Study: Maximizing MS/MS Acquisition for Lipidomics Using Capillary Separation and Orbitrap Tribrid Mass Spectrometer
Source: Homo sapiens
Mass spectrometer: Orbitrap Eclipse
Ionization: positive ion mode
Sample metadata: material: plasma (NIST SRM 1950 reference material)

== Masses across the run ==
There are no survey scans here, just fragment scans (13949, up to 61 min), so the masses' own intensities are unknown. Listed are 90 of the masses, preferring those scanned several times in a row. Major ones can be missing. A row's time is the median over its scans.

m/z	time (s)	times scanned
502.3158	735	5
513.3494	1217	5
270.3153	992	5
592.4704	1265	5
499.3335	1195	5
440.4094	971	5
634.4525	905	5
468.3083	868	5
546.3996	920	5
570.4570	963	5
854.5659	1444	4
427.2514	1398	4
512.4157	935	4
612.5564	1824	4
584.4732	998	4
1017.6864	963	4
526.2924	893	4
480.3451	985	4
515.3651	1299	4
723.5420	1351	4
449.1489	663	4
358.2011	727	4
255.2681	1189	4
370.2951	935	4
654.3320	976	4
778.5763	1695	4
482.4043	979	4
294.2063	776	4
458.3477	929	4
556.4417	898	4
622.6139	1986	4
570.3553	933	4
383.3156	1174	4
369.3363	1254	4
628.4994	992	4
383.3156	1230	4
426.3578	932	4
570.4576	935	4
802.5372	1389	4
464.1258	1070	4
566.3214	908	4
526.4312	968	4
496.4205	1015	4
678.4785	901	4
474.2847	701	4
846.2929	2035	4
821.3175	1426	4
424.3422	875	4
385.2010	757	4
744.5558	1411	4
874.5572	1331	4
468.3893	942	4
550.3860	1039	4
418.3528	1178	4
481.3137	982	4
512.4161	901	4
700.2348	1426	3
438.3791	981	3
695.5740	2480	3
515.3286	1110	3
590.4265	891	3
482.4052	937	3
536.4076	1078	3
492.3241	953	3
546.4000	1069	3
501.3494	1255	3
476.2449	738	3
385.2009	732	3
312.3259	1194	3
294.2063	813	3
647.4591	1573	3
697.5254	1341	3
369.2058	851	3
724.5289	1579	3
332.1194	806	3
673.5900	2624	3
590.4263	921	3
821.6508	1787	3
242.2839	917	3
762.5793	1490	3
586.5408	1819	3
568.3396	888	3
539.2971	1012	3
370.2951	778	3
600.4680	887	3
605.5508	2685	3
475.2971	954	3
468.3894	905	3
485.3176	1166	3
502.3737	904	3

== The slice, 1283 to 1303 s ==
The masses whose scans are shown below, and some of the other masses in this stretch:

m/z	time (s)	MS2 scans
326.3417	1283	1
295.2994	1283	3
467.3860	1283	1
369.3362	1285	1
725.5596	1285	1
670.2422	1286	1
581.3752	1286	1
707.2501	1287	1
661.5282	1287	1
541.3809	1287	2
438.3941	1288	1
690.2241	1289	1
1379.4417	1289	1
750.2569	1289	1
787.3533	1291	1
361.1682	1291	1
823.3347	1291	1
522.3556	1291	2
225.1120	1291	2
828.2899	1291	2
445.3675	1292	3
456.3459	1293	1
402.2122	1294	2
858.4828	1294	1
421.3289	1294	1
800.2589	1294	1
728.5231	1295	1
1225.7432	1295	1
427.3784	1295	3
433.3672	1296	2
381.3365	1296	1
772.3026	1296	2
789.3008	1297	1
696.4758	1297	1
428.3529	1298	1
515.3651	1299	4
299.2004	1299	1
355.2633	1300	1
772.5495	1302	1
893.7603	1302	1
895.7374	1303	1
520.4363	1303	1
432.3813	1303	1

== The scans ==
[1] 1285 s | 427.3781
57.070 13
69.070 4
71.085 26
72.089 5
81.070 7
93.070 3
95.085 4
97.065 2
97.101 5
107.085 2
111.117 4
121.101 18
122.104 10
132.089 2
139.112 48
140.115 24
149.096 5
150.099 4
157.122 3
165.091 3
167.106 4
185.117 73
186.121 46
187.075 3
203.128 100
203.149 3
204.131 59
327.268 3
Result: C26H51O4+; most likely C26H50O4 as [M+H]+. No structure assigned. Estimated probability 0.99.
Candidates for C26H50O4 [M+H]+, with the chance of each:
  bis (2ethylhexyl) sebacate, CCCCC(CC)COC(=O)CCCCCCCCC(=O)OCC(CC)CCCC, p=0.10
  Dioctyl sebacate, CCCCCCCCOC(=O)CCCCCCCCC(=O)OCCCCCCCC, p=0.10
  bis(6-methylheptyl) decanedioate, CC(C)CCCCCOC(=O)CCCCCCCCC(=O)OCCCCCC(C)C, p=0.03
  other, p=0.77
Peaks:
  57.070 C4H9+
  69.070 C5H9+
  71.085 C5H11+
  81.070 C6H9+
  95.085 C7H11+
  97.101 C7H13+
  121.101 C9H13+
  139.112 C9H15O+
  149.096 C10H13O+
  185.117 C10H17O3+
  203.128 C10H19O4+

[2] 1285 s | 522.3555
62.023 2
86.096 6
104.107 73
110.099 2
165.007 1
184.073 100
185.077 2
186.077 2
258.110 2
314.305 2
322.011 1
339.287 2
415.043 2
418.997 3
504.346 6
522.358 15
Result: Level 3: LPC 18:1 | C26H52NO7P | [M+H]+. Double-bond position and branching are not determined.
Peaks:
  86.096 C5H12N+
  104.107 C5H14NO+
  184.073 C5H15NO4P+
  522.358 C26H53NO7P+ precursor

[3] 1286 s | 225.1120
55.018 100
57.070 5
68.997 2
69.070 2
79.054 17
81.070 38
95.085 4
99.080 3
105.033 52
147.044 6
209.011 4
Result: Ion formula C12H17O4+; adduct and structure open. Estimated probability 0.99.
Peaks:
  55.018 C3H3O+
  57.070 C4H9+
  79.054 C6H7+
  81.070 C6H9+
  95.085 C7H11+
  105.033 C7H5O+
  147.044 C9H7O2+

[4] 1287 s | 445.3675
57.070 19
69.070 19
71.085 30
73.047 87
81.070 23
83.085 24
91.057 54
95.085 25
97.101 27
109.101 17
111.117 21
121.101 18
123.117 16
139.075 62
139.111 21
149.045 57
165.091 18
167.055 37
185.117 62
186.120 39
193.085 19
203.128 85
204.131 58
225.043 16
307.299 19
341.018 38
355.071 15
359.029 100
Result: By mass alone: 165.091 C10H13O2+, 139.111 C9H15O+, 139.075 C8H11O2+, 123.117 C9H15+, 121.101 C9H13+, 111.117 C8H15+, 109.101 C8H13+, 97.101 C7H13+, 95.085 C7H11+, 83.085 C6H11+, 81.070 C6H9+, 71.085 C5H11+, 69.070 C5H9+, 57.070 C4H9+.

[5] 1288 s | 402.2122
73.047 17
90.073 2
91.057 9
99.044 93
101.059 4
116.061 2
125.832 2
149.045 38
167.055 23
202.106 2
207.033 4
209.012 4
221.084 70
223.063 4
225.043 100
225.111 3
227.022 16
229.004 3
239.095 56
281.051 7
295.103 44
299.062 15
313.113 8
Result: Likely siloxane background ion. Estimated probability 0.95.

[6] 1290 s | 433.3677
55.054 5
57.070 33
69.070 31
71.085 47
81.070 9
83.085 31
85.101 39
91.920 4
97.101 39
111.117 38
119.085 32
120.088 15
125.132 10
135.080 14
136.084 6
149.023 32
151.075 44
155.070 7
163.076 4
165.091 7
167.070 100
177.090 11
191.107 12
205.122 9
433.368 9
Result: Ion formula C28H49O3+; adduct and structure open. This ion alone may not settle the call. Estimated probability 0.95.
Peaks:
  55.054 C4H7+
  57.070 C4H9+
  69.070 C5H9+
  71.085 C5H11+
  81.070 C6H9+
  83.085 C6H11+
  85.101 C6H13+
  97.101 C7H13+
  111.117 C8H15+
  119.085 C9H11+
  125.132 C9H17+
  135.080 C9H11O+
  151.075 C9H11O2+
  155.070 C8H11O3+
  165.091 C10H13O2+
  167.070 C9H11O3+
  177.090 C11H13O2+
  191.107 C12H15O2+
  205.122 C13H17O2+
  433.368 C28H49O3+ precursor

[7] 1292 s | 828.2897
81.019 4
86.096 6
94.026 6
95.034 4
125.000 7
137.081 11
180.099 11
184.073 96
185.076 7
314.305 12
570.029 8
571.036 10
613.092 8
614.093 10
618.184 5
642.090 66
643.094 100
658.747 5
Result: By mass alone: 137.081 C5H13O4+, 86.096 C5H12N+.

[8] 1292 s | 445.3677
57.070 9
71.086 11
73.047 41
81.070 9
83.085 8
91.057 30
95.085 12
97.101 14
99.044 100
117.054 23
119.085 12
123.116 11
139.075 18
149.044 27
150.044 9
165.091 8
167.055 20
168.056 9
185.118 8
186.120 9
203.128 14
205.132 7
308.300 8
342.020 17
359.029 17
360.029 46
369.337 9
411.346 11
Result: Tentative composition C29H49O3+. Some main peaks are unassigned, so the spectrum may be mixed.

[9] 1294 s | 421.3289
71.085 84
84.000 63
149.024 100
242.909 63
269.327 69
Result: Tentative composition C24H46NaO4+. Some main peaks are unassigned, so the spectrum may be mixed.

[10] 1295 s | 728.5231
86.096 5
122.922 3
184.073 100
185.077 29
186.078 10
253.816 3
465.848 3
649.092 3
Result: Level 3: PC 32:3 | C40H74NO8P | [M+H]+. Only the total of carbons and double bonds is known.
Peaks:
  86.096 C5H12N+
  184.073 C5H15NO4P+

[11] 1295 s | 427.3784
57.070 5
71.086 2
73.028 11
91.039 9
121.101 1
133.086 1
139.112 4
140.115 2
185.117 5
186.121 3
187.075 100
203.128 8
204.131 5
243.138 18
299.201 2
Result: C26H51O4+; most likely C26H50O4 as [M+H]+. No structure assigned.

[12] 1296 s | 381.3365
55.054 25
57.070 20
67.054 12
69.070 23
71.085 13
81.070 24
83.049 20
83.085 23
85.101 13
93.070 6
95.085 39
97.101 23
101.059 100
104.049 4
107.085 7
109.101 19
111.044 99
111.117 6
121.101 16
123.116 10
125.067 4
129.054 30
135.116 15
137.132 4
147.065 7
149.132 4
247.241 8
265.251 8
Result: Tentative composition C24H45O3+. Estimated probability 0.60.
Peaks:
  55.054 C4H7+
  57.070 C4H9+
  67.054 C5H7+
  69.070 C5H9+
  71.085 C5H11+
  81.070 C6H9+
  83.049 C5H7O+
  83.085 C6H11+
  85.101 C6H13+
  93.070 C7H9+
  95.085 C7H11+
  97.101 C7H13+
  101.059 C5H9O2+
  107.085 C8H11+
  109.101 C8H13+
  111.044 C6H7O2+
  111.117 C8H15+
  121.101 C9H13+
  123.116 C9H15+
  129.054 C6H9O3+
  135.116 C10H15+
  149.132 C11H17+
  247.241 C18H31+
  265.251 C18H33O+

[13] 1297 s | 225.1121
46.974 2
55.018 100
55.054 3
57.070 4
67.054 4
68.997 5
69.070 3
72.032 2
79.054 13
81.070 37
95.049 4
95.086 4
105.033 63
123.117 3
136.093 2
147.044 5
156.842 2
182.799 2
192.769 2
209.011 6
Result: C12H17O4+; most likely C12H16O4 as [M+H]+. No structure assigned. Estimated probability 0.92.
Candidates for C12H16O4 [M+H]+, with the chance of each:
  (2-prop-2-enoyloxycyclohexyl) prop-2-enoate, C=CC(=O)OC1CCCCC1OC(=O)C=C, p=0.08
  (4-prop-2-enoyloxycyclohexyl) prop-2-enoate, C=CC(=O)OC1CCC(OC(=O)C=C)CC1, p=0.08
  (3-prop-2-enoyloxycyclohexyl) prop-2-enoate, C=CC(=O)OC1CCCC(OC(=O)C=C)C1, p=0.03
  other, p=0.81
Peaks:
  55.018 C3H3O+
  57.070 C4H9+
  67.054 C5H7+
  68.997 C3HO2+
  79.054 C6H7+
  81.070 C6H9+
  95.086 C7H11+
  105.033 C7H5O+
  147.044 C9H7O2+

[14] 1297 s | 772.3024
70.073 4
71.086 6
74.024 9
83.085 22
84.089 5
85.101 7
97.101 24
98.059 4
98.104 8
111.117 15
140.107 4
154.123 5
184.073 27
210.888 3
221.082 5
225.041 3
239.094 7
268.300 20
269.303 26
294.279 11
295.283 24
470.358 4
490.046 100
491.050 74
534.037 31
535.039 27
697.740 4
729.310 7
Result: By mass alone: 154.123 C9H16NO+, 111.117 C8H15+, 97.101 C7H13+, 85.101 C6H13+, 83.085 C6H11+, 74.024 C2H4NO2+, 71.086 C5H11+.

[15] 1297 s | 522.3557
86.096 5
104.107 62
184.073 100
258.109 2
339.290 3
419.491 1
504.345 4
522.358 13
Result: [M+H]+ of LPC 18:1, C26H52NO7P (rule-based lipid annotation). Double-bond position and branching are not determined.
Peaks:
  86.096 C5H12N+
  104.107 C5H14NO+
  184.073 C5H15NO4P+
  522.358 C26H53NO7P+ precursor

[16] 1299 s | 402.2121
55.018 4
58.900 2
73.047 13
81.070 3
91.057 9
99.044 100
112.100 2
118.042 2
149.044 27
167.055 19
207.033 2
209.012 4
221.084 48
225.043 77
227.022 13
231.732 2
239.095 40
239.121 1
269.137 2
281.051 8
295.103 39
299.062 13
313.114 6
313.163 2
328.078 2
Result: Likely siloxane background ion. Estimated probability 0.95.

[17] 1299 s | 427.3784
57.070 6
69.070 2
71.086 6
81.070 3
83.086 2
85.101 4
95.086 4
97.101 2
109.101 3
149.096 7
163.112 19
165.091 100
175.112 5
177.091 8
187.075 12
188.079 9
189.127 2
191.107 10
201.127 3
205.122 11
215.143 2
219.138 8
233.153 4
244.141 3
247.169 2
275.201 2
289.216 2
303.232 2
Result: C26H51O4+; most likely C26H50O4 as [M+H]+. No structure assigned. Estimated probability 0.72.
Peaks:
  57.070 C4H9+
  71.086 C5H11+
  85.101 C6H13+
  149.096 C10H13O+
  163.112 C11H15O+
  165.091 C10H13O2+
  175.112 C12H15O+

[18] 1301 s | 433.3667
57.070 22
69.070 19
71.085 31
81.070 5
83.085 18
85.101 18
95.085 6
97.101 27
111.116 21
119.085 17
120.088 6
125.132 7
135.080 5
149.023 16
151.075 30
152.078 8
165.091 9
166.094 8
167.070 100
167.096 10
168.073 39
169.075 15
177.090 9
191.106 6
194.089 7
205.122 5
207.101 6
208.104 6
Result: By mass alone: 165.091 C10H13O2+, 125.132 C9H17+, 119.085 C9H11+, 111.116 C8H15+, 97.101 C7H13+, 95.085 C7H11+, 85.101 C6H13+, 83.085 C6H11+, 71.085 C5H11+, 69.070 C5H9+, 57.070 C4H9+.

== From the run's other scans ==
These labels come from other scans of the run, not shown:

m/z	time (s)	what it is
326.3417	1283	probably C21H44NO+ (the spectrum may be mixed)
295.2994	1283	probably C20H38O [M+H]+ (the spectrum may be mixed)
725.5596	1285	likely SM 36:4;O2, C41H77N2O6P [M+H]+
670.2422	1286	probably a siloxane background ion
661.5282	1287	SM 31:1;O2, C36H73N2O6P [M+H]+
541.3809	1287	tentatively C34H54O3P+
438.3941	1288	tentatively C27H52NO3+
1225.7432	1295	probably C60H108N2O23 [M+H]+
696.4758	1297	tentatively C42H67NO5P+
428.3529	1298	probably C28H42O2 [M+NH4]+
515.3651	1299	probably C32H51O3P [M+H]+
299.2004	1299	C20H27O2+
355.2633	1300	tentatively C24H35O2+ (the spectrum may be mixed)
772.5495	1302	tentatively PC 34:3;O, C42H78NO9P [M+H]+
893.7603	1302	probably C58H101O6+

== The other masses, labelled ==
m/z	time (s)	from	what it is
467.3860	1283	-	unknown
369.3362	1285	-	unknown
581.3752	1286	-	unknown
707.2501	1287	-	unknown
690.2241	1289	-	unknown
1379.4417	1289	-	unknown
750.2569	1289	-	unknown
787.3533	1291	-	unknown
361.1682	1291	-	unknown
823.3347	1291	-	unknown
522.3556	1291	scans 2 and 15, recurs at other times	LPC 18:1, C26H52NO7P [M+H]+ (perhaps background, or a peak's tail)
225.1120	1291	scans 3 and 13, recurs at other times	probably C12H16O4 [M+H]+ (perhaps background, or a peak's tail)
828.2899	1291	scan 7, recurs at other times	unknown (perhaps background, or a peak's tail)
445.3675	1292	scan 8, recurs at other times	tentatively C29H49O3+ (the spectrum may be mixed) (perhaps background, or a peak's tail)
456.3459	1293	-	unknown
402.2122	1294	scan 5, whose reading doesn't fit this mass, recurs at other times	unknown (perhaps background, or a peak's tail)
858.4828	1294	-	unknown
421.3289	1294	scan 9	tentatively C24H46NaO4+ (the spectrum may be mixed)
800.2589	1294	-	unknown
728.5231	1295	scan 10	PC 32:3, C40H74NO8P [M+H]+
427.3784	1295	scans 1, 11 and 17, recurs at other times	probably C26H50O4 [M+H]+ (perhaps background, or a peak's tail)
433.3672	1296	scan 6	probably C28H49O3+
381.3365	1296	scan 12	tentatively C24H45O3+
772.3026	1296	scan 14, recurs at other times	unknown (perhaps background, or a peak's tail)
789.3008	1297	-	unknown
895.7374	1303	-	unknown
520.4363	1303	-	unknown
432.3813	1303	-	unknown